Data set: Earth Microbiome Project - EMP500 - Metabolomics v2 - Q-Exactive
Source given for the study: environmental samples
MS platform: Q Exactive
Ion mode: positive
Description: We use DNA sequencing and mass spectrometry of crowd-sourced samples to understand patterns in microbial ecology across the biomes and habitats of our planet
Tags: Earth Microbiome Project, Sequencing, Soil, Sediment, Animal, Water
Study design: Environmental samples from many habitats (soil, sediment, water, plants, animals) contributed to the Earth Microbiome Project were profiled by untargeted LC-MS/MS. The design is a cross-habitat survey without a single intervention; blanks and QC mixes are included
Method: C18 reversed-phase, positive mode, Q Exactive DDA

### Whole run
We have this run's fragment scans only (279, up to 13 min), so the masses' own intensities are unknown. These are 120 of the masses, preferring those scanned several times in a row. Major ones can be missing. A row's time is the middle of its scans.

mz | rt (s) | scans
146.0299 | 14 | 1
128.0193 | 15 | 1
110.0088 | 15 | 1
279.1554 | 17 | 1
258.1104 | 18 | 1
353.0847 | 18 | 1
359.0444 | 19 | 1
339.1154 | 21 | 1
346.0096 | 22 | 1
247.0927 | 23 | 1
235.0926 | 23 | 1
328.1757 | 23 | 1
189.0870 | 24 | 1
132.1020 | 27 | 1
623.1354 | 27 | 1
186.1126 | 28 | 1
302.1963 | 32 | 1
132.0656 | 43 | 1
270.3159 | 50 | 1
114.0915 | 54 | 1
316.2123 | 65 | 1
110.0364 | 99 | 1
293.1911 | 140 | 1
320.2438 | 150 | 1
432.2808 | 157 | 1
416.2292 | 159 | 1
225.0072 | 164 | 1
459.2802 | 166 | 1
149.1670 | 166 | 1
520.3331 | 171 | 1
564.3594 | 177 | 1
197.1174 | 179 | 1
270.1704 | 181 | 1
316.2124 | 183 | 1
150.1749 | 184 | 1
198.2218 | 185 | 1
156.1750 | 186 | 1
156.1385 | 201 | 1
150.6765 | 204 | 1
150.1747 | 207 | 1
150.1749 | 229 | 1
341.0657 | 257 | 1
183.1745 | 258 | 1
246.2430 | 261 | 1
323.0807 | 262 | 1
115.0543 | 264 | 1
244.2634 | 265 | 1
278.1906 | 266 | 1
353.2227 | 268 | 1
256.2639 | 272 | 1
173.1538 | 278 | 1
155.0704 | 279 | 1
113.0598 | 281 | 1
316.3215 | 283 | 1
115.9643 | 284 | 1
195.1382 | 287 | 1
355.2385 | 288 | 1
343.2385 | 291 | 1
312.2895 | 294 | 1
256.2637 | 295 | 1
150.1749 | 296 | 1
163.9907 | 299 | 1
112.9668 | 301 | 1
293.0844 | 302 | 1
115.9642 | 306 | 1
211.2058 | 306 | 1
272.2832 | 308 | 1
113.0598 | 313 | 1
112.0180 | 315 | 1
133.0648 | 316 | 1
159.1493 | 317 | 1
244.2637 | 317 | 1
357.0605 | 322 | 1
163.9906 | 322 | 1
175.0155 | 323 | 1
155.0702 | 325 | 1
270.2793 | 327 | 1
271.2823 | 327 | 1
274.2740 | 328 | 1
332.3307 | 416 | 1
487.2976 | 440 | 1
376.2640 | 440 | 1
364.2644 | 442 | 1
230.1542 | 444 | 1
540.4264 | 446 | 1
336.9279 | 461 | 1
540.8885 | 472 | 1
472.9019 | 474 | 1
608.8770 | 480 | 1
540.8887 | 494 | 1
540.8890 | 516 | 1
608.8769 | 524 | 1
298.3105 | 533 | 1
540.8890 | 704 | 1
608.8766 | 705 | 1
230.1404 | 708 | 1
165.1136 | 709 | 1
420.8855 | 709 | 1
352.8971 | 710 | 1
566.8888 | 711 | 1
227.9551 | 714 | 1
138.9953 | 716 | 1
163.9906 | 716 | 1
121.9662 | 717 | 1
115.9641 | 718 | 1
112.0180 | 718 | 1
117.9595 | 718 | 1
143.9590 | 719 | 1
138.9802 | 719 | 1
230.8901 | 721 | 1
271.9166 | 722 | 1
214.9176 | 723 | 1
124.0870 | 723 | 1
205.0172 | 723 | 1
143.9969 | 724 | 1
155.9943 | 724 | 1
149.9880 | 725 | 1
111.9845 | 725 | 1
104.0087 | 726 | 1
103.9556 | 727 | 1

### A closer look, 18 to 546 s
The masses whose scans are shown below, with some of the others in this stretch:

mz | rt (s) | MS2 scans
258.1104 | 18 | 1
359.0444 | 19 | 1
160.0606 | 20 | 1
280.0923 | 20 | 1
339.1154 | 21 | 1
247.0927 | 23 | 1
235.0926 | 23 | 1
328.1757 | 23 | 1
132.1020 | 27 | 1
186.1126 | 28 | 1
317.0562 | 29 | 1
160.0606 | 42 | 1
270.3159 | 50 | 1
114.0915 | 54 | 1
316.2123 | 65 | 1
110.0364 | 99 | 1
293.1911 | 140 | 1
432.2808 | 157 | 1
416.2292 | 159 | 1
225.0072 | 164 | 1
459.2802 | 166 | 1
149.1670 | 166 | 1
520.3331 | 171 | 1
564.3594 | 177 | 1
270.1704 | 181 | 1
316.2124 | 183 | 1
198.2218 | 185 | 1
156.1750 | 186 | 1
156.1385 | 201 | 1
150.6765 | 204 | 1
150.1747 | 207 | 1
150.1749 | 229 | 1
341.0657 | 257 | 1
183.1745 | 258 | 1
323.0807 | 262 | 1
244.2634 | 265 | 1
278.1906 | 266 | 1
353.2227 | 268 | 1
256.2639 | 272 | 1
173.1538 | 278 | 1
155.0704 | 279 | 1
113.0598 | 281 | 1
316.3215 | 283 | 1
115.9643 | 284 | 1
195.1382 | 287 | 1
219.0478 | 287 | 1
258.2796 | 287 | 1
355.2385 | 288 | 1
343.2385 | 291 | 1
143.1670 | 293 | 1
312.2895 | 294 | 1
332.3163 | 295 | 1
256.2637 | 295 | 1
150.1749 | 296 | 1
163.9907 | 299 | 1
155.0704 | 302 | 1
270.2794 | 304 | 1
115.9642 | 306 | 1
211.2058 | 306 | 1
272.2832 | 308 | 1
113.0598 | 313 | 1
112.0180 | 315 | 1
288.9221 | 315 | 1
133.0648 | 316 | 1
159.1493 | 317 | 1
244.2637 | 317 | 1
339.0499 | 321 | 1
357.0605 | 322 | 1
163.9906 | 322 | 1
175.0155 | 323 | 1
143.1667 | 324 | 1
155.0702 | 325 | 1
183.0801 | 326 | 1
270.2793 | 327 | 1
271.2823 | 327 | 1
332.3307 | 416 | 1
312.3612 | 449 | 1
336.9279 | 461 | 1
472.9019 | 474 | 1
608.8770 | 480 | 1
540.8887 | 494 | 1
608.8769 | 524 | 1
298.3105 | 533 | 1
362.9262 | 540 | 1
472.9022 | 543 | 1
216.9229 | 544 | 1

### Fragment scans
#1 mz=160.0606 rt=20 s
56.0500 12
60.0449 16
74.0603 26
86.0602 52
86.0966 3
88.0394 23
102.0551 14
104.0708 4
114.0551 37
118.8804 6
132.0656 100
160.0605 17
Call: Ion formula C6H10NO4+; adduct and structure open. Class: Carboxylic acids and derivatives. Possibly formed in the source.
Assigned peaks:
  160.0605 precursor
  132.0656 C5H10NO3+ (CO lost)
  114.0551 C5H8NO2+ (CH2O2 lost)
  104.0708 C4H10NO2+ (C2O2 lost)
  102.0551 C4H8NO2+ (C2H2O2 lost)
  88.0394 C3H6NO2+ (C3H4O2 lost)
  86.0602 C4H8NO+ (C2H2O3 lost)
  74.0603 C3H8NO+ (C3H2O3 lost)
  60.0449 C2H6NO+
  56.0500 C3H6N+

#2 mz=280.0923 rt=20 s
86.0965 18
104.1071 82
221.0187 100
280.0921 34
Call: C8H20NO6P, seen as [M+Na]+; assigned to Glycero-3-phosphocholine, C[N+](C)(C)CCOP(=O)([O-])OCC(O)CO. Class: Glycerophospholipids.
Candidates for C8H20NO6P [M+Na]+, with the chance of each:
  Glycero-3-phosphocholine, C[N+](C)(C)CCOP(=O)([O-])OCC(O)CO (0.98)
  something else (0.02)
Assigned peaks:
  280.0921 precursor
  221.0187 C5H11NaO6P+ (*CCOP(=O)([O-])OCC(O)CO)
  104.1071 C5H14NO+ choline
  86.0965 C5H12N+

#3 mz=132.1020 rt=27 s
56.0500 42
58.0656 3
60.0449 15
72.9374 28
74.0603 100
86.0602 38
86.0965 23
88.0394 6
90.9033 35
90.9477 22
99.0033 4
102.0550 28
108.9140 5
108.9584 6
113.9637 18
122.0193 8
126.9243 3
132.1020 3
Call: Likely formula C6H13NO2 ([M+H]+, ion C6H14NO2+). Class: Carboxylic acids and derivatives.
Assigned peaks:
  132.1020 precursor
  102.0550 C4H8NO2+ (C2H6 lost)
  88.0394 C3H6NO2+ (C3H8 lost)
  86.0965 C5H12N+ (CH2O2 lost)
  86.0602 C4H8NO+ (C2H6O lost)
  74.0603 C3H8NO+ (C3H6O lost)
  60.0449 C2H6NO+ (C4H8O lost)
  56.0500 C3H6N+ (C3H8O2 lost)

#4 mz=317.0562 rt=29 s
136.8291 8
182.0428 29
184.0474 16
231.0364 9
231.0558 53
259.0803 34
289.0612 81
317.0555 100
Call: Neutral losses: CO to 289.0612, C3H2O3 to 231.0558. No formula scored well. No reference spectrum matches.

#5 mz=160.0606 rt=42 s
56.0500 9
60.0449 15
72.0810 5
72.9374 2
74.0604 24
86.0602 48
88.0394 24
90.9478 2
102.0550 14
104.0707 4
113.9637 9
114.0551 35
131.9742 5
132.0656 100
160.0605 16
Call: Ion formula C6H10NO4+; adduct and structure open. Class: Carboxylic acids and derivatives. Possibly formed in the source.
Assigned peaks:
  160.0605 precursor
  132.0656 C5H10NO3+ (CO lost)
  114.0551 C5H8NO2+ (CH2O2 lost)
  102.0550 C4H8NO2+ (C2H2O2 lost)
  88.0394 C3H6NO2+ (C3H4O2 lost)
  86.0602 C4H8NO+ (C2H2O3 lost)
  74.0604 C3H8NO+ (C3H2O3 lost)
  72.0810 C4H10N+ (C2O4 lost)
  60.0449 C2H6NO+
  56.0500 C3H6N+

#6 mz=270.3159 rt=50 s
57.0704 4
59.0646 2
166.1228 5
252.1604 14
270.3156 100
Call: Tentative composition C18H40N+.

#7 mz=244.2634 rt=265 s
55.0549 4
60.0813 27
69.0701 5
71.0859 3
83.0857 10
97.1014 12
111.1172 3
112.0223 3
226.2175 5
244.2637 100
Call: Likely formula C15H33NO ([M+H]+, ion C15H34NO+).
Assigned peaks:
  244.2637 precursor
  111.1172 C8H15+
  97.1014 C7H13+
  83.0857 C6H11+
  71.0859 C5H11+
  69.0701 C5H9+
  60.0813 C3H10N+
  55.0549 C4H7+

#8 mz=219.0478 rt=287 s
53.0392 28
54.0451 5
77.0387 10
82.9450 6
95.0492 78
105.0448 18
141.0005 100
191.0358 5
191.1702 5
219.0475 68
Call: Likely Diphenylsulfone, O=S(=O)(c1ccccc1)c1ccccc1 (C12H10O2S, [M+H]+). Class: Benzene and substituted derivatives.
Candidates for C12H10O2S [M+H]+, with the chance of each:
  Diphenylsulfone, O=S(=O)(c1ccccc1)c1ccccc1 (0.90)
  something else (0.10)
Assigned peaks:
  219.0475 precursor
  141.0005 C6H5O2S+ (*S(=O)(=O)c1ccccc1)
  95.0492 C6H7O+
  77.0387 C6H5+ phenyl
  53.0392 C4H5+

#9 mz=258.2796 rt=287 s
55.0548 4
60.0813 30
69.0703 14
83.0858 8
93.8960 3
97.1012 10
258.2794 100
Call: Likely formula C16H35NO ([M+H]+, ion C16H36NO+).
Assigned peaks:
  258.2794 precursor
  97.1012 C7H13+
  83.0858 C6H11+
  69.0703 C5H9+
  60.0813 C3H10N+
  55.0548 C4H7+

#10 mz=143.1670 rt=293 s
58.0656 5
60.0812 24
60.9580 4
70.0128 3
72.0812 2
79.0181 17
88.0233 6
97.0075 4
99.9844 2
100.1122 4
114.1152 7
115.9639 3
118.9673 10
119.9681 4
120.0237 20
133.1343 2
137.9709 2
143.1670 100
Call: Fragments with one fitting formula: 100.1122 C6H14N+, 72.0812 C4H10N+. No formula scored well. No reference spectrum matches.

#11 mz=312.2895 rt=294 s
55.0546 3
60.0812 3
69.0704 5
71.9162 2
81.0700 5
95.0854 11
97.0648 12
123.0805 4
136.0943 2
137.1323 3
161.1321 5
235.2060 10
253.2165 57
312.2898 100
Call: Likely formula C19H38NO2 ([M]+, ion C19H38NO2+).
Assigned peaks:
  312.2898 precursor
  253.2165 C16H29O2+ (C3H9N lost)
  235.2060 C16H27O+
  161.1321 C12H17+
  137.1323 C10H17+
  123.0805 C8H11O+
  97.0648 C6H9O+
  95.0854 C7H11+
  81.0700 C6H9+
  69.0704 C5H9+
  60.0812 C3H10N+
  55.0546 C4H7+

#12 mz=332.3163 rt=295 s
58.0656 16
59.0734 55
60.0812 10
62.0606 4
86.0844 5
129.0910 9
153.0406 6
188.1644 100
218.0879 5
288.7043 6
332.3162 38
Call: Tentative composition C19H42NO3+.
Assigned peaks:
  332.3162 precursor
  188.1644 C10H22NO2+
  129.0910 C7H13O2+
  62.0606 C2H8NO+
  60.0812 C3H10N+
  58.0656 C3H8N+

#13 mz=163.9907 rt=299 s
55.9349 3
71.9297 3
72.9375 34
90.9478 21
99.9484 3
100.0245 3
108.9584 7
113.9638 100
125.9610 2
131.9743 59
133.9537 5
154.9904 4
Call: Likely inorganic or metal-containing ion.

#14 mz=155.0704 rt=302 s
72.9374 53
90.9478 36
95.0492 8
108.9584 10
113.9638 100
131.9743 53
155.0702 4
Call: Ion formula C8H11O3+; adduct and structure open. Much of the strong signal is not assigned to this ion.

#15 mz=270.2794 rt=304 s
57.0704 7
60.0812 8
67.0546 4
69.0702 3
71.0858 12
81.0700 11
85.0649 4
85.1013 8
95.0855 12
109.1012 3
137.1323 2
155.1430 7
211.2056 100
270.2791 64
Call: Tentatively trimethyl(5-oxotetradecyl)azanium, CCCCCCCCCC(=O)CCCC[N+](C)(C)C (C17H36NO, [M]+).
Candidates for C17H36NO [M]+, with the chance of each:
  trimethyl(5-oxotetradecyl)azanium, CCCCCCCCCC(=O)CCCC[N+](C)(C)C (0.55)
  something else (0.45)
Assigned peaks:
  270.2791 precursor
  211.2056 C14H27O+ (C3H9N lost)
  155.1430 C10H19O+
  95.0855 C7H11+
  85.1013 C6H13+
  85.0649 C5H9O+
  81.0700 C6H9+
  71.0858 C5H11+
  60.0812 C3H10N+
  57.0704 C4H9+

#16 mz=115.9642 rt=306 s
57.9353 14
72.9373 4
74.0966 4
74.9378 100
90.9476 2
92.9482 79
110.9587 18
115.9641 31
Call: Likely inorganic or metal-containing ion.

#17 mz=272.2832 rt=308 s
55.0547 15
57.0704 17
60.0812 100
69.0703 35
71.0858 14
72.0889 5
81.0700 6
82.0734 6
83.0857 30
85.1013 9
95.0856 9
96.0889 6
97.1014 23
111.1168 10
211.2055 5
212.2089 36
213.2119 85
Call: Fragments with one fitting formula: 71.0858 C5H11+, 69.0703 C5H9+, 60.0812 C3H10N+. No formula scored well. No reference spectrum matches.

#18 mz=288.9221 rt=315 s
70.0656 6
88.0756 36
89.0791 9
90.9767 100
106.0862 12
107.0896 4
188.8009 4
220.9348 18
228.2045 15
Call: Likely inorganic or metal-containing ion.

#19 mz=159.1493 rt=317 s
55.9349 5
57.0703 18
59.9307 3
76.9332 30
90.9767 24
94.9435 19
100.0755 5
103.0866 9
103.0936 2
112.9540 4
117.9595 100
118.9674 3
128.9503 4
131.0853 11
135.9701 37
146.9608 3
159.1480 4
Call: Ion formula C8H19N2O+; adduct and structure open. This scan alone may not settle the call. Much of the strong signal is not assigned to this ion.

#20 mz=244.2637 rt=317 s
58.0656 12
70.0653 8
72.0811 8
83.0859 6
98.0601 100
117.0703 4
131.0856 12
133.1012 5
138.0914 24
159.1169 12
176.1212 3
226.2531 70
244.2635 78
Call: Likely formula C15H33NO ([M+H]+, ion C15H34NO+).

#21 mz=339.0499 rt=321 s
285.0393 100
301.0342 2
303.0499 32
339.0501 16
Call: Tentative composition C18H11O7+.
Assigned peaks:
  339.0501 precursor
  285.0393 C15H9O6+ (C3H2O lost)

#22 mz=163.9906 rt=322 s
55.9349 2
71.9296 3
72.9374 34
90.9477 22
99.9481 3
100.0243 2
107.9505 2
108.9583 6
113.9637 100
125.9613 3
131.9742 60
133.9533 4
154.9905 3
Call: Likely inorganic or metal-containing ion.

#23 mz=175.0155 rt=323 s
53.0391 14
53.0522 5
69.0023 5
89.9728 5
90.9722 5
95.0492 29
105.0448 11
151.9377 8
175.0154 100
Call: Tentatively Phenylphosphoric acid, O=P(O)(O)Oc1ccccc1 (C6H7O4P, [M+H]+). The call may need more than this one scan.
Candidates for C6H7O4P [M+H]+, with the chance of each:
  Phenylphosphoric acid, O=P(O)(O)Oc1ccccc1 (0.56)
  something else (0.44)
Assigned peaks:
  175.0154 precursor
  95.0492 C6H7O+ (HPO3 lost)
  53.0391 C4H5+

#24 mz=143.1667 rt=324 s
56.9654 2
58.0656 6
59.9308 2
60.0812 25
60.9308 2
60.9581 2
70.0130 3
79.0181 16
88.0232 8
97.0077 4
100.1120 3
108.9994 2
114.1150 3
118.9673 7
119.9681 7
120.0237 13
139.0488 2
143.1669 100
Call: Fragments with one fitting formula: 100.1120 C6H14N+. No formula scored well. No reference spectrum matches.

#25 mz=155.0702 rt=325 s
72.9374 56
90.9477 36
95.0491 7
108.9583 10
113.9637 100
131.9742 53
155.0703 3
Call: Ion formula C8H11O3+; adduct and structure open. Much of the strong signal is not assigned to this ion.

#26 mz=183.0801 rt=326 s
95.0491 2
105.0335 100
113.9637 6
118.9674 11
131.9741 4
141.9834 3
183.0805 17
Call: Likely Benzophenone, O=C(c1ccccc1)c1ccccc1 (C13H10O, [M+H]+). Class: Benzene and substituted derivatives.
Candidates for C13H10O [M+H]+, with the chance of each:
  Benzophenone, O=C(c1ccccc1)c1ccccc1 (0.88)
  something else (0.12)
Assigned peaks:
  183.0805 precursor
  105.0335 C7H5O+ benzoyl

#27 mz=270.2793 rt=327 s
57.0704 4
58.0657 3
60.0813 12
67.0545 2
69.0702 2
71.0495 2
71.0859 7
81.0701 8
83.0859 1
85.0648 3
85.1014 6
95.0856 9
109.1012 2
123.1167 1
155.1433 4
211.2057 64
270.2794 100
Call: Tentatively trimethyl(5-oxotetradecyl)azanium, CCCCCCCCCC(=O)CCCC[N+](C)(C)C (C17H36NO, [M]+).
Candidates for C17H36NO [M]+, with the chance of each:
  trimethyl(5-oxotetradecyl)azanium, CCCCCCCCCC(=O)CCCC[N+](C)(C)C (0.55)
  something else (0.45)
Assigned peaks:
  270.2794 precursor
  211.2057 C14H27O+ (C3H9N lost)
  155.1433 C10H19O+
  95.0856 C7H11+
  85.1014 C6H13+
  85.0648 C5H9O+
  81.0701 C6H9+
  71.0859 C5H11+
  60.0813 C3H10N+
  58.0657 C3H8N+
  57.0704 C4H9+

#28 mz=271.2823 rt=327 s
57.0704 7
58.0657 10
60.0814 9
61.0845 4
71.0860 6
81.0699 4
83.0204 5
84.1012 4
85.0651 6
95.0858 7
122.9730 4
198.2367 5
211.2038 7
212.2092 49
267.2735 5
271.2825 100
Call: Tentative composition C17H36NO+. The selected precursor is its M+1 isotope peak.

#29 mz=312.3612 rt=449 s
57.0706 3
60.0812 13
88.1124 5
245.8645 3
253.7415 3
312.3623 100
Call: Fragments with one fitting formula: 88.1124 C5H14N+, 60.0812 C3H10N+. No formula scored well. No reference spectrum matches.

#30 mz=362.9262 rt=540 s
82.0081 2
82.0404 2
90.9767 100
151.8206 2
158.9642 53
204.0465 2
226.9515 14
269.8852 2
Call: Likely salt cluster ion.

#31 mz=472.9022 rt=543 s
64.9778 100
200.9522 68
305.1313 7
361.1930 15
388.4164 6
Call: Likely inorganic or metal-containing ion.

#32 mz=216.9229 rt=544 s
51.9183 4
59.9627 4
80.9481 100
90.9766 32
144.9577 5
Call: Likely inorganic or metal-containing ion.

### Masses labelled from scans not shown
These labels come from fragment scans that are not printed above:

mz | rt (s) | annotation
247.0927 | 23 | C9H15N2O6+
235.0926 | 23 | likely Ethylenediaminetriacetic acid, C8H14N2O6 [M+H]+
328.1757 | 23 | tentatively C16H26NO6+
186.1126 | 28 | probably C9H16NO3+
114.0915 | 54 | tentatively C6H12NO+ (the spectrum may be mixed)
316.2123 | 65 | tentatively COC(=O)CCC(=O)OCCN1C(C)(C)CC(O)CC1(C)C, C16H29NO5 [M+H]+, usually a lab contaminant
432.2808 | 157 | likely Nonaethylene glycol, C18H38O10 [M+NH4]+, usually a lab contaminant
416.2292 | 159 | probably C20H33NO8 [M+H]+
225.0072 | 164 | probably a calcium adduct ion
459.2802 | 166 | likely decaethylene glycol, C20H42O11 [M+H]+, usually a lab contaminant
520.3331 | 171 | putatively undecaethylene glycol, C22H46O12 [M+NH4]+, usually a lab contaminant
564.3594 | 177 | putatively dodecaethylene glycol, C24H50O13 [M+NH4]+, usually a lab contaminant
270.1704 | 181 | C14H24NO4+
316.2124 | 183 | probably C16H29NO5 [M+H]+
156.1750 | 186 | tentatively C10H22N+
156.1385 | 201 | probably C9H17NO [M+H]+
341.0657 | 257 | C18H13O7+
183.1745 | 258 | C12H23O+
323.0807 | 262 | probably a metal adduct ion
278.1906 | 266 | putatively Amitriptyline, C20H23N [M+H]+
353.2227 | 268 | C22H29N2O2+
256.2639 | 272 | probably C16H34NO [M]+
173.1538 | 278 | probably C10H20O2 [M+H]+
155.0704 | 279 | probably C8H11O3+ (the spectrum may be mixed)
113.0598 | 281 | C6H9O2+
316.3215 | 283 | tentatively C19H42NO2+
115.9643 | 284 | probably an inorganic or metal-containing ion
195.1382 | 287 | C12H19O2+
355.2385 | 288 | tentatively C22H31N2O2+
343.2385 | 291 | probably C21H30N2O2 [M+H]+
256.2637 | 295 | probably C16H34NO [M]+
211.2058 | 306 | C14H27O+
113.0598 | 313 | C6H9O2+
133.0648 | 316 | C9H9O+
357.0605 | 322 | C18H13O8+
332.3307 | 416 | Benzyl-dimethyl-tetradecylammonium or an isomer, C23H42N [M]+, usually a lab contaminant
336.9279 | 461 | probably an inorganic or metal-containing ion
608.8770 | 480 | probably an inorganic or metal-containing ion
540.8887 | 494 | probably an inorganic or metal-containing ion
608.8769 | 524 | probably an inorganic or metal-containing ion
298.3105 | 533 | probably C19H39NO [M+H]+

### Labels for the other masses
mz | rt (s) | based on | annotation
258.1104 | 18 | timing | probably [M+H]+ of the molecule that gives 280.0923 (Glycero-3-phosphocholine)
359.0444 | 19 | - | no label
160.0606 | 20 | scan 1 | C6H10NO4+
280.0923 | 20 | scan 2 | Glycero-3-phosphocholine, C8H20NO6P [M+Na]+
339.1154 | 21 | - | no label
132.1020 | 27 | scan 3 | probably C6H13NO2 [M+H]+
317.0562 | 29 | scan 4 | no label
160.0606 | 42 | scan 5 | C6H10NO4+
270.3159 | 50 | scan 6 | tentatively C18H40N+
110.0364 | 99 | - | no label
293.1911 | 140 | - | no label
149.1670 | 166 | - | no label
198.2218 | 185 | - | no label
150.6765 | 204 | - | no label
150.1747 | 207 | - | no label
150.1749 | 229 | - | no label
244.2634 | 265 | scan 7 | probably C15H33NO [M+H]+
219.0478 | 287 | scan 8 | likely Diphenylsulfone, C12H10O2S [M+H]+, usually a lab contaminant
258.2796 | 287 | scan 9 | probably C16H35NO [M+H]+
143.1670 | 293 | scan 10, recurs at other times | no label (perhaps background, or a peak's tail)
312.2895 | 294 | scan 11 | probably C19H38NO2 [M]+
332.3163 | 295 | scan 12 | tentatively C19H42NO3+
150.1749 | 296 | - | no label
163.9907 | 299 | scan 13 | probably an inorganic or metal-containing ion
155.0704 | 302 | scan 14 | probably C8H11O3+ (the spectrum may be mixed)
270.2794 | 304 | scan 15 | tentatively trimethyl(5-oxotetradecyl)azanium, C17H36NO [M]+, usually a lab contaminant
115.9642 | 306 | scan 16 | probably an inorganic or metal-containing ion
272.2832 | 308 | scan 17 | no label
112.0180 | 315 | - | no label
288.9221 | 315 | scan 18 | probably an inorganic or metal-containing ion
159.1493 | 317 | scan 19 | probably C8H19N2O+ (the spectrum may be mixed)
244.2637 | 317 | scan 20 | probably C15H33NO [M+H]+
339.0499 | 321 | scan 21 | tentatively C18H11O7+
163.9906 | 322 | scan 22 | probably an inorganic or metal-containing ion
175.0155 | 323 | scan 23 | tentatively Phenylphosphoric acid, C6H7O4P [M+H]+
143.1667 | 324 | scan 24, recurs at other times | no label (perhaps background, or a peak's tail)
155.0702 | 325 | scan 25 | probably C8H11O3+ (the spectrum may be mixed)
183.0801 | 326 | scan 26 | likely Benzophenone, C13H10O [M+H]+, usually a lab contaminant
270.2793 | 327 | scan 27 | tentatively trimethyl(5-oxotetradecyl)azanium, C17H36NO [M]+, usually a lab contaminant
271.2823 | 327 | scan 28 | perhaps an isotope peak of C17H36NO+
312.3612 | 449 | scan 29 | no label
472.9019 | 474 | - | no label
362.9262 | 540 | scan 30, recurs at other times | probably a salt cluster ion (perhaps background, or a peak's tail)
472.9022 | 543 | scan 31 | probably an inorganic or metal-containing ion
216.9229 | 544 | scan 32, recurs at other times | probably an inorganic or metal-containing ion (perhaps background, or a peak's tail)

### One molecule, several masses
- At 20 s, 2 masses probably come from one molecule, Glycero-3-phosphocholine (C8H20NO6P): 280.0923 [M+Na]+ and 258.1104 [M+H]+.